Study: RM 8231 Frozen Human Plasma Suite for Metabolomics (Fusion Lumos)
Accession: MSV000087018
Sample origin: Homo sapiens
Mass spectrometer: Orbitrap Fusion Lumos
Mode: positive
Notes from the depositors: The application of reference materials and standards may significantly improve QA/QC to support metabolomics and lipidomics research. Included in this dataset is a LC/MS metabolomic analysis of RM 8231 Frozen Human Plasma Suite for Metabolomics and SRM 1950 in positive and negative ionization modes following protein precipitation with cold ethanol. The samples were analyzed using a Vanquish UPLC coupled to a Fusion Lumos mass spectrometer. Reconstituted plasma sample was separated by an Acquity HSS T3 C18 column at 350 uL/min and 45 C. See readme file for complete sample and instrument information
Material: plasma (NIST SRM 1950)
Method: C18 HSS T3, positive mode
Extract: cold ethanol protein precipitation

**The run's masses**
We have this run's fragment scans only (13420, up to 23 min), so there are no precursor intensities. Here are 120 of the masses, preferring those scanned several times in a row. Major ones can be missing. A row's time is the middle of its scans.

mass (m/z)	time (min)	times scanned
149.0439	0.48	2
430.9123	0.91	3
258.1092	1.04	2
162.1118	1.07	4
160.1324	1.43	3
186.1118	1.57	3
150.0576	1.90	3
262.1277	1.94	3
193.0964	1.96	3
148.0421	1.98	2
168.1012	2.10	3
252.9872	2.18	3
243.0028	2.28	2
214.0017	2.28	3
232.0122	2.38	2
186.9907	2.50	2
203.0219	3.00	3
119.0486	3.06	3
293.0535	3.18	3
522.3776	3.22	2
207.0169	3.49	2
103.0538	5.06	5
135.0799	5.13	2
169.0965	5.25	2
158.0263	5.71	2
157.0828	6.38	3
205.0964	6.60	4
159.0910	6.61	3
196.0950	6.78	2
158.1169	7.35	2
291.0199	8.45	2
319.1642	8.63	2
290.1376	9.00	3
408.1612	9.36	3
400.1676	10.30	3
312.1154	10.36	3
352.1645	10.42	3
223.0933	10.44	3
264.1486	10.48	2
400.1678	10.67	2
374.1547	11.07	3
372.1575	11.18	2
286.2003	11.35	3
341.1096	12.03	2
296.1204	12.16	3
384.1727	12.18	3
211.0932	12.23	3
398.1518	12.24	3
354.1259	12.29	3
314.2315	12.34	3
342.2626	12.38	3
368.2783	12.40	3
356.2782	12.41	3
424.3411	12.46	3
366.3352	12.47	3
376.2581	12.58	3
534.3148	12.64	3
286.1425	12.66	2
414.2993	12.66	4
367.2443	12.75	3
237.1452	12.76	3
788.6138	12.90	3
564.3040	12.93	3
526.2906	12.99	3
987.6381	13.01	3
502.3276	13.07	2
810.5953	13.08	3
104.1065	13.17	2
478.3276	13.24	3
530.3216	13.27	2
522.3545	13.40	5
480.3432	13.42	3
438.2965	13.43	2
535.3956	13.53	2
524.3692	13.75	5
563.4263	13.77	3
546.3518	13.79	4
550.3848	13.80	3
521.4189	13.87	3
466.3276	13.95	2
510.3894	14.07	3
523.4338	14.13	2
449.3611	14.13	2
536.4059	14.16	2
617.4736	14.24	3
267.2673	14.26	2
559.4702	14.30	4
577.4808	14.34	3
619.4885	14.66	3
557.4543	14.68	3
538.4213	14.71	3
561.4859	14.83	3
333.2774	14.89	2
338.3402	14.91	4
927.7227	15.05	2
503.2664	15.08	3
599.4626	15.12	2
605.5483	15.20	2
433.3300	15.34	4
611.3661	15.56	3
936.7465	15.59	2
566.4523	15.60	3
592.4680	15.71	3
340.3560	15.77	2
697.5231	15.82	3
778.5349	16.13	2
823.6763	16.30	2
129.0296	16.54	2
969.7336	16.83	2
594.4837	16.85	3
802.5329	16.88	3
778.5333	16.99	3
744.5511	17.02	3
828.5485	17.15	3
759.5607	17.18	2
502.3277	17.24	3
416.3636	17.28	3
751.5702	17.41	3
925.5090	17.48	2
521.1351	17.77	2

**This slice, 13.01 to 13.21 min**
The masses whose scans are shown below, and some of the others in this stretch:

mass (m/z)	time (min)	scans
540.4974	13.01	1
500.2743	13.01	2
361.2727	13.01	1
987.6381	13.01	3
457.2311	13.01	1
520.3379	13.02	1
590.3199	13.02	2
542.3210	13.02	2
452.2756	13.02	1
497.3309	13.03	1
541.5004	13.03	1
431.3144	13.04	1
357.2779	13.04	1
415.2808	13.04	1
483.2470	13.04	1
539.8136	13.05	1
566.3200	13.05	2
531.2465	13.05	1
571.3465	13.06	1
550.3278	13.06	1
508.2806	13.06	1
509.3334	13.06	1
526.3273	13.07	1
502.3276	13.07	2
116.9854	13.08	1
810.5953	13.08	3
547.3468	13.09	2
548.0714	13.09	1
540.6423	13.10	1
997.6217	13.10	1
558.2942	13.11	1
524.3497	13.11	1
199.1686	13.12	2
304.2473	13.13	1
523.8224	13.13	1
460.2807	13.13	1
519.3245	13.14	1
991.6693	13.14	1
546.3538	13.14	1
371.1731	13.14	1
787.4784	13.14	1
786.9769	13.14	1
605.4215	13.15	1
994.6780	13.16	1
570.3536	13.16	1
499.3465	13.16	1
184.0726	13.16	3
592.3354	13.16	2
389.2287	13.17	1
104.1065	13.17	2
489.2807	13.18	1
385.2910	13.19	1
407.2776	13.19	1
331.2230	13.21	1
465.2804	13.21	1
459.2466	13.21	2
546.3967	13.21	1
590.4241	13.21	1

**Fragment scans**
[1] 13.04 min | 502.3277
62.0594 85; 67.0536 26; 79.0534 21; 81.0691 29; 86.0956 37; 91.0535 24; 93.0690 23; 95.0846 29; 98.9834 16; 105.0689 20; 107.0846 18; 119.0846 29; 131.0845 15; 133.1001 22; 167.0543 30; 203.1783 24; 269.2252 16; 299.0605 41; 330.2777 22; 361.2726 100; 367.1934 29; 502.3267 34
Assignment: Best ion formula, uncertain: C26H49NO6P+. This scan alone may not settle the call. Estimated probability 0.74.
Fragment ions: 62.0594 = C2H8NO+; 67.0536 = C5H7+; 79.0534 = C6H7+; 81.0691 = C6H9+; 86.0956 = C5H12N+; 91.0535 = C7H7+; 93.0690 = C7H9+; 95.0846 = C7H11+; 98.9834 = H4O4P+; 105.0689 = C8H9+; 107.0846 = C8H11+; 119.0846 = C9H11+; 131.0845 = C10H11+; 133.1001 = C10H13+; 203.1783 = C15H23+; 269.2252 = C20H29+; 330.2777 = C22H36NO+; 361.2726 = C23H37O3+; 502.3267 = C26H49NO6P+ (precursor)

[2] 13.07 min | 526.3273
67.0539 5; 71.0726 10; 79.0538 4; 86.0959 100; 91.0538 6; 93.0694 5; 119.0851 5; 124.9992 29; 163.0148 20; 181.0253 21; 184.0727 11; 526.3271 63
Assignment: Formula candidates: C28H49NO6P+ 0.58. If right, neutral C28H48NO6P, [M+H]+. Under C28H49NO6P+: peaks explained: 184.0727 C5H15NO4P+, 181.0253 C5H10O5P+, 163.0148 C5H8O4P+, 124.9992 C2H6O4P+, 119.0851 C9H11+, 93.0694 C7H9+, 91.0538 C7H7+, 86.0959 C5H12N+, 79.0538 C6H7+, 67.0539 C5H7+. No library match.

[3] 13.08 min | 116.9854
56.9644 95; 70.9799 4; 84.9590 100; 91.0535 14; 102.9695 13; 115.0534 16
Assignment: Reads as inorganic or metal-containing ion. Estimated probability 0.80.

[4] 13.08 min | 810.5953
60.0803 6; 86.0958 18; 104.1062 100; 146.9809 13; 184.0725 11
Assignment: C46H85NO8P+; most likely C46H84NO8P as [M+H]+. No structure assigned. Estimated probability 0.81. Likely class: Glycerophospholipids. This scan alone may not settle the call.
Fragment ions: 60.0803 = C3H10N+; 86.0958 = C5H12N+; 104.1062 = C5H14NO+; 184.0725 = C5H15NO4P+

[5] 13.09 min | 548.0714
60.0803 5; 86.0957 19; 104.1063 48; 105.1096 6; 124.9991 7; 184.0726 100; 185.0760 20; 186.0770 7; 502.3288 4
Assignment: Small ions: 104.1063 C5H14NO+, 86.0957 C5H12N+, 60.0803 C3H10N+. Possible markers: 104.1063 (choline). No confident formula. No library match.

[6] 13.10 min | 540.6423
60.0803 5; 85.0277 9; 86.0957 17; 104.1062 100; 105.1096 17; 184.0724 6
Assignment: Small ions: 104.1062 C5H14NO+, 86.0957 C5H12N+, 85.0277 C4H5O2+. Possible markers: 104.1062 (choline). No confident formula. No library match.

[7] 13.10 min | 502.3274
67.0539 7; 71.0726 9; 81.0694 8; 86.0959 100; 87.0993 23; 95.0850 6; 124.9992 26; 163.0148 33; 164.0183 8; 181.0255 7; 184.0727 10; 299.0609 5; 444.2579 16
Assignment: Best ion formula, uncertain: C26H49NO6P+. Estimated probability 0.75.
Fragment ions: 67.0539 = C5H7+; 81.0694 = C6H9+; 86.0959 = C5H12N+; 95.0850 = C7H11+; 124.9992 = C2H6O4P+; 163.0148 = C5H8O4P+; 181.0255 = C5H10O5P+; 184.0727 = C5H15NO4P+

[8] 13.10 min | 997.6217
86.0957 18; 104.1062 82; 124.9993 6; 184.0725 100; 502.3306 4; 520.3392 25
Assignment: Small ions: 104.1062 C5H14NO+, 86.0957 C5H12N+. Possible markers: 104.1062 (choline). No confident formula. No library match.

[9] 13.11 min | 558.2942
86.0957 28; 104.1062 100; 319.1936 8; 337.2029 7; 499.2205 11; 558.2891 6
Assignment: Tentatively the lipid LPC 18:2 (C26H50NO7P, [M+K]+). Estimated probability 0.58.
Fragment ions: 86.0957 = C5H12N+; 104.1062 = C5H14NO+; 499.2205 = C23H41KO7P+; 558.2891 = C26H50KNO7P+ (precursor)

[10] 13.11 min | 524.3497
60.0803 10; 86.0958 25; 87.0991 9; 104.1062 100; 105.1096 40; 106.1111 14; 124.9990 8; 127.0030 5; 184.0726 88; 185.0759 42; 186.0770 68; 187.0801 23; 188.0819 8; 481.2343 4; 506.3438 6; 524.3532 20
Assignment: Small ions: 104.1062 C5H14NO+, 86.0958 C5H12N+, 60.0803 C3H10N+. Possible markers: 104.1062 (choline). No confident formula. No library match.

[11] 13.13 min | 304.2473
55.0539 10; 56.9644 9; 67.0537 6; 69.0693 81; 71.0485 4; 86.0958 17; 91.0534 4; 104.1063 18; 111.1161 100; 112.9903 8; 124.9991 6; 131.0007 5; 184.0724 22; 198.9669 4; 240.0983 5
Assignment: Tentatively 2,2,4-Trimethyl-1,3-pentadienol diisobutyrate, CC(C)C(=O)OCC(C)(C)C(OC(=O)C(C)C)C(C)C or a related isomer (C16H30O4, [M+NH4]+). Estimated probability 0.68.
Chance of each structure for C16H30O4 [M+NH4]+: 2,2,4-Trimethyl-1,3-pentadienol diisobutyrate, CC(C)C(=O)OCC(C)(C)C(OC(=O)C(C)C)C(C)C 46%; (3-butanoyloxy-2,2,4-trimethylpentyl) butanoate, CCCC(=O)OCC(C)(C)C(OC(=O)CCC)C(C)C 6%; something else 48%
Fragment ions: 55.0539 = C4H7+; 67.0537 = C5H7+; 69.0693 = C5H9+; 71.0485 = C4H7O+; 91.0534 = C7H7+; 111.1161 = C8H15+

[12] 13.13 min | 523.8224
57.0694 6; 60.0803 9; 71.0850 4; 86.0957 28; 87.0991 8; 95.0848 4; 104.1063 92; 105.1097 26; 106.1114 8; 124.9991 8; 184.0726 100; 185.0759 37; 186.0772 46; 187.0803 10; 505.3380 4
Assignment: Small ions: 104.1063 C5H14NO+, 86.0957 C5H12N+, 60.0803 C3H10N+, 57.0694 C4H9+. Possible markers: 104.1063 (choline). No confident formula. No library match.

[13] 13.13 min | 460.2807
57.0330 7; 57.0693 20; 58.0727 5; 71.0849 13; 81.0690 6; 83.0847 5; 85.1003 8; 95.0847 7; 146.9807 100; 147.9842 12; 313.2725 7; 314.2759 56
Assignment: Best ion formula, uncertain: C23H43NO6P+. This ion alone may not settle the call.

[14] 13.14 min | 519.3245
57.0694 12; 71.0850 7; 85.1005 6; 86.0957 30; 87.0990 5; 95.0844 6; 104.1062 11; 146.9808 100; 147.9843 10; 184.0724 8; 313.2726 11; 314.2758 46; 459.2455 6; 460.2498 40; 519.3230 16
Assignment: Tentatively the lipid LPC 16:0 (C24H50NO7P, [M+Na]+). What was isolated is the M+1 isotope of that ion. Estimated probability 0.51.

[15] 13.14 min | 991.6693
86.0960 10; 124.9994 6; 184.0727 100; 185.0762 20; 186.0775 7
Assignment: Best ion formula, uncertain: C48H101N2O14P2+. Estimated probability 0.73.
Fragment ions: 86.0960 = C5H12N+; 124.9994 = C2H6O4P+; 184.0727 = C5H15NO4P+

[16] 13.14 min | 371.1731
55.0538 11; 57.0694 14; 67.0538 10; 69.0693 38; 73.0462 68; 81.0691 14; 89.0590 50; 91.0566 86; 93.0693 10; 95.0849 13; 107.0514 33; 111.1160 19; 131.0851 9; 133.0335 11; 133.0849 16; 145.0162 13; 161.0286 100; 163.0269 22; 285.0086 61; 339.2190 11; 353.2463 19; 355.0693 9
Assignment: Small ions: 133.0849 C6H13O3+, 131.0851 C10H11+, 111.1160 C8H15+, 95.0849 C7H11+, 93.0693 C7H9+, 89.0590 C4H9O2+, 81.0691 C6H9+, 69.0693 C5H9+, 67.0538 C5H7+, 57.0694 C4H9+, 55.0538 C4H7+. Possible markers: 133.0849 (polyethylene glycol unit), 89.0590 (polyethylene glycol unit). No confident formula. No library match.

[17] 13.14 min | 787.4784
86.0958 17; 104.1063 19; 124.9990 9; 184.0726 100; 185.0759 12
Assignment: Small ions: 104.1063 C5H14NO+, 86.0958 C5H12N+. Possible markers: 104.1063 (choline). No confident formula. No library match.

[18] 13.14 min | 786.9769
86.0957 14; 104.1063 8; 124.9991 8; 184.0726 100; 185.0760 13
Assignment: Small ions: 104.1063 C5H14NO+, 86.0957 C5H12N+. No confident formula. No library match.

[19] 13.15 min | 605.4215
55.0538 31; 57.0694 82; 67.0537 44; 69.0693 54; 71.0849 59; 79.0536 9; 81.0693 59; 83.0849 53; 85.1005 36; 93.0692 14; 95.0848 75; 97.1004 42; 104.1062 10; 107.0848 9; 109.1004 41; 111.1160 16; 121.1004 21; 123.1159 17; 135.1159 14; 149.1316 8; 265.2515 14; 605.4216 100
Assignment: Likely Polidocanol, CCCCCCCCCCCCOCCOCCOCCOCCOCCOCCOCCOCCOCCO or a close isomer (C30H62O10, [M+Na]+). Estimated probability 0.85. Likely class: Organooxygen compounds. This ion alone may not settle the call.
Fragment ions: 55.0538 = C4H7+; 57.0694 = C4H9+; 67.0537 = C5H7+; 69.0693 = C5H9+; 71.0849 = C5H11+; 79.0536 = C6H7+; 81.0693 = C6H9+; 83.0849 = C6H11+; 85.1005 = C6H13+; 93.0692 = C7H9+; 95.0848 = C7H11+; 97.1004 = C7H13+; 107.0848 = C8H11+; 109.1004 = C8H13+; 111.1160 = C8H15+; 121.1004 = C9H13+; 123.1159 = C9H15+; 135.1159 = C10H15+; 149.1316 = C11H17+; 265.2515 = C18H33O+; 605.4216 = C30H62NaO10+ (precursor)

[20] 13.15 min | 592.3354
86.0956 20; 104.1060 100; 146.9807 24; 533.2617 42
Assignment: Probably LPC 22:5, C30H52NO7P, as [M+Na]+. Estimated probability 0.88.
Fragment ions: 86.0956 = C5H12N+; 104.1060 = C5H14NO+; 146.9807 = C2H5NaO4P+; 533.2617 = C27H43NaO7P+

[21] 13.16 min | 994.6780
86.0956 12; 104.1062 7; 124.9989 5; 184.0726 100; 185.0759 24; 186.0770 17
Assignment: Small ions: 104.1062 C5H14NO+, 86.0956 C5H12N+. No confident formula. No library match.

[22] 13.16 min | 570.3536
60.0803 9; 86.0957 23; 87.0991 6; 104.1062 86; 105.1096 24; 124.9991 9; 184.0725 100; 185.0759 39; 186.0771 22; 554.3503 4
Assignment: Comes out with scan 20, and the two masses fit one molecule, C30H52NO7P, as [M+Na]+ there and [M+H]+ here. Fragments are those of a lysophosphatidylcholine. Mass fits LPC 22:5, C30H52NO7P, as [M+H]+. The chain is known only by its carbons and double bonds.
Fragment ions: 60.0803 = C3H10N+; 86.0957 = C5H12N+; 104.1062 = C5H14NO+; 124.9991 = C2H6O4P+; 184.0725 = C5H15NO4P+

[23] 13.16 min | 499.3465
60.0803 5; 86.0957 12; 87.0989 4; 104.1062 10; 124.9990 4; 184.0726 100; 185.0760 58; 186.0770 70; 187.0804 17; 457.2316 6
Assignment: Small ions: 104.1062 C5H14NO+, 86.0957 C5H12N+. No confident formula. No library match.

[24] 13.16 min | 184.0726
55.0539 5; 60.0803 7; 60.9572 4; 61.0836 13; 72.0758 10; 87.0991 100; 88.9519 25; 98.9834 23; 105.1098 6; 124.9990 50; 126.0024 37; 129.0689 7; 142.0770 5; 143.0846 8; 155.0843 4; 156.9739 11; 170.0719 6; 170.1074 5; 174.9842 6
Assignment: The ion is C5H15NO4P+. Possibly formed in the source. Much of the strong signal is not assigned to this ion.

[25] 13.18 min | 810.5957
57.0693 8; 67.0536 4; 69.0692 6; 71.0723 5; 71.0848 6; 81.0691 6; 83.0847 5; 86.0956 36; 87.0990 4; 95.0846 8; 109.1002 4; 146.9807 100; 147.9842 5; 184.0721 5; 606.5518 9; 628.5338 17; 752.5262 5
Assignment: Best ion formula, uncertain: C46H85NO8P+. This scan alone may not settle the call.

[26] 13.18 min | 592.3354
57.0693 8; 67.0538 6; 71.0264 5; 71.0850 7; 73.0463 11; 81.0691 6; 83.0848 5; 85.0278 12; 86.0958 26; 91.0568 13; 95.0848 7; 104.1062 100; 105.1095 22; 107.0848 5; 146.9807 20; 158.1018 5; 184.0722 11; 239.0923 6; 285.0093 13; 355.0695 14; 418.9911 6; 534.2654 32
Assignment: Best ion formula, uncertain: C30H52NNaO7P+. Estimated probability 0.59.
Fragment ions: 57.0693 = C4H9+; 67.0538 = C5H7+; 71.0850 = C5H11+; 81.0691 = C6H9+; 83.0848 = C6H11+; 85.0278 = C4H5O2+; 86.0958 = C5H12N+; 95.0848 = C7H11+; 104.1062 = C5H14NO+; 107.0848 = C8H11+; 146.9807 = C2H5NaO4P+

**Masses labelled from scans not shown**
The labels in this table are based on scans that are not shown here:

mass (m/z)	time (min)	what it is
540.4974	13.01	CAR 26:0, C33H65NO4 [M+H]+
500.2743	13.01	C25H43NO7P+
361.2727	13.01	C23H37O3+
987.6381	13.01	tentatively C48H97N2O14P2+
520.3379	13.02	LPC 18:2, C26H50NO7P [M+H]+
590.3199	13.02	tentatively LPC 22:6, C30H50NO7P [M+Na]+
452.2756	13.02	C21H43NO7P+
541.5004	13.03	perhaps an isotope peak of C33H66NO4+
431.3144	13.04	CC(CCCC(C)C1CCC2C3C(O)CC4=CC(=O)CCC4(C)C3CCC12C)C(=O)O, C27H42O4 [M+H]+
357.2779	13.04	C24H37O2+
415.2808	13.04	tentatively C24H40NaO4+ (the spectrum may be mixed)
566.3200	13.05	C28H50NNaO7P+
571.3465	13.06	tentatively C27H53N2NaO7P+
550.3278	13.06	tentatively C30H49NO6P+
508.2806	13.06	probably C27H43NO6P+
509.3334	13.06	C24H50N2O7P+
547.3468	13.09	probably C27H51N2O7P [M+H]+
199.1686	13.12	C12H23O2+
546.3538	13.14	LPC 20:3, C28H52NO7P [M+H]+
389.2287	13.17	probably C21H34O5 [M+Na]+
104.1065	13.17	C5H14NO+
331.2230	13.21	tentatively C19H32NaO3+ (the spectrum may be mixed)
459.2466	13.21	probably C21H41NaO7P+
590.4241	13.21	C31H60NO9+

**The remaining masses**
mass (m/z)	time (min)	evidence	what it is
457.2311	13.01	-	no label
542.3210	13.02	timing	probably [M+Na]+ of the molecule that gives 520.3379 (LPC 18:2)
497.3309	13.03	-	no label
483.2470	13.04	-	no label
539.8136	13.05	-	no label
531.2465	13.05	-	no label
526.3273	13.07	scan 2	no label
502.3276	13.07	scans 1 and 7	tentatively C26H49NO6P+
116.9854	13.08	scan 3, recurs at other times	probably an inorganic or metal-containing ion (perhaps background, or a peak's tail)
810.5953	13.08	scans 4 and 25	probably C46H84NO8P [M+H]+
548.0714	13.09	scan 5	no label
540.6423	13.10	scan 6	no label
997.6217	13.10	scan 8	no label
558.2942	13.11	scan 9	tentatively LPC 18:2, C26H50NO7P [M+K]+
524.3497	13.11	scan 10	no label
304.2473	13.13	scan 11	tentatively 2,2,4-Trimethyl-1,3-pentadienol diisobutyrate or an isomer, C16H30O4 [M+NH4]+, usually a lab contaminant
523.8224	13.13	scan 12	no label
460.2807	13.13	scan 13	tentatively C23H43NO6P+
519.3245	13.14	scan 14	perhaps an isotope peak of C24H50NNaO7P+
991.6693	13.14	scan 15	tentatively C48H101N2O14P2+
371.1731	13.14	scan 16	no label
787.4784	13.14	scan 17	no label
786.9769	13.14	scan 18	no label
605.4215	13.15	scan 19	likely Polidocanol or an isomer, C30H62O10 [M+Na]+, usually a lab contaminant
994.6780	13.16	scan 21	no label
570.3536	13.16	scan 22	LPC 22:5, C30H52NO7P [M+H]+
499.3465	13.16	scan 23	no label
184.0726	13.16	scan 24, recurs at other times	probably C5H15NO4P+ (the spectrum may be mixed) (perhaps background, or a peak's tail)
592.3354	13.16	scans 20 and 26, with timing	probably [M+Na]+ of the molecule that gives 570.3536 (LPC 22:5)
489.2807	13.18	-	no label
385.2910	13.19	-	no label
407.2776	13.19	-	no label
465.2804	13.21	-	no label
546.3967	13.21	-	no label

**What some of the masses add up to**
- At 13.02 min, 2 masses probably come from one molecule, LPC 18:2 (C26H50NO7P): 520.3379 [M+H]+ and 542.3210 [M+Na]+.
- At 13.16 min, 2 masses probably come from one molecule, LPC 22:5 (C30H52NO7P): 570.3536 [M+H]+ and 592.3354 [M+Na]+.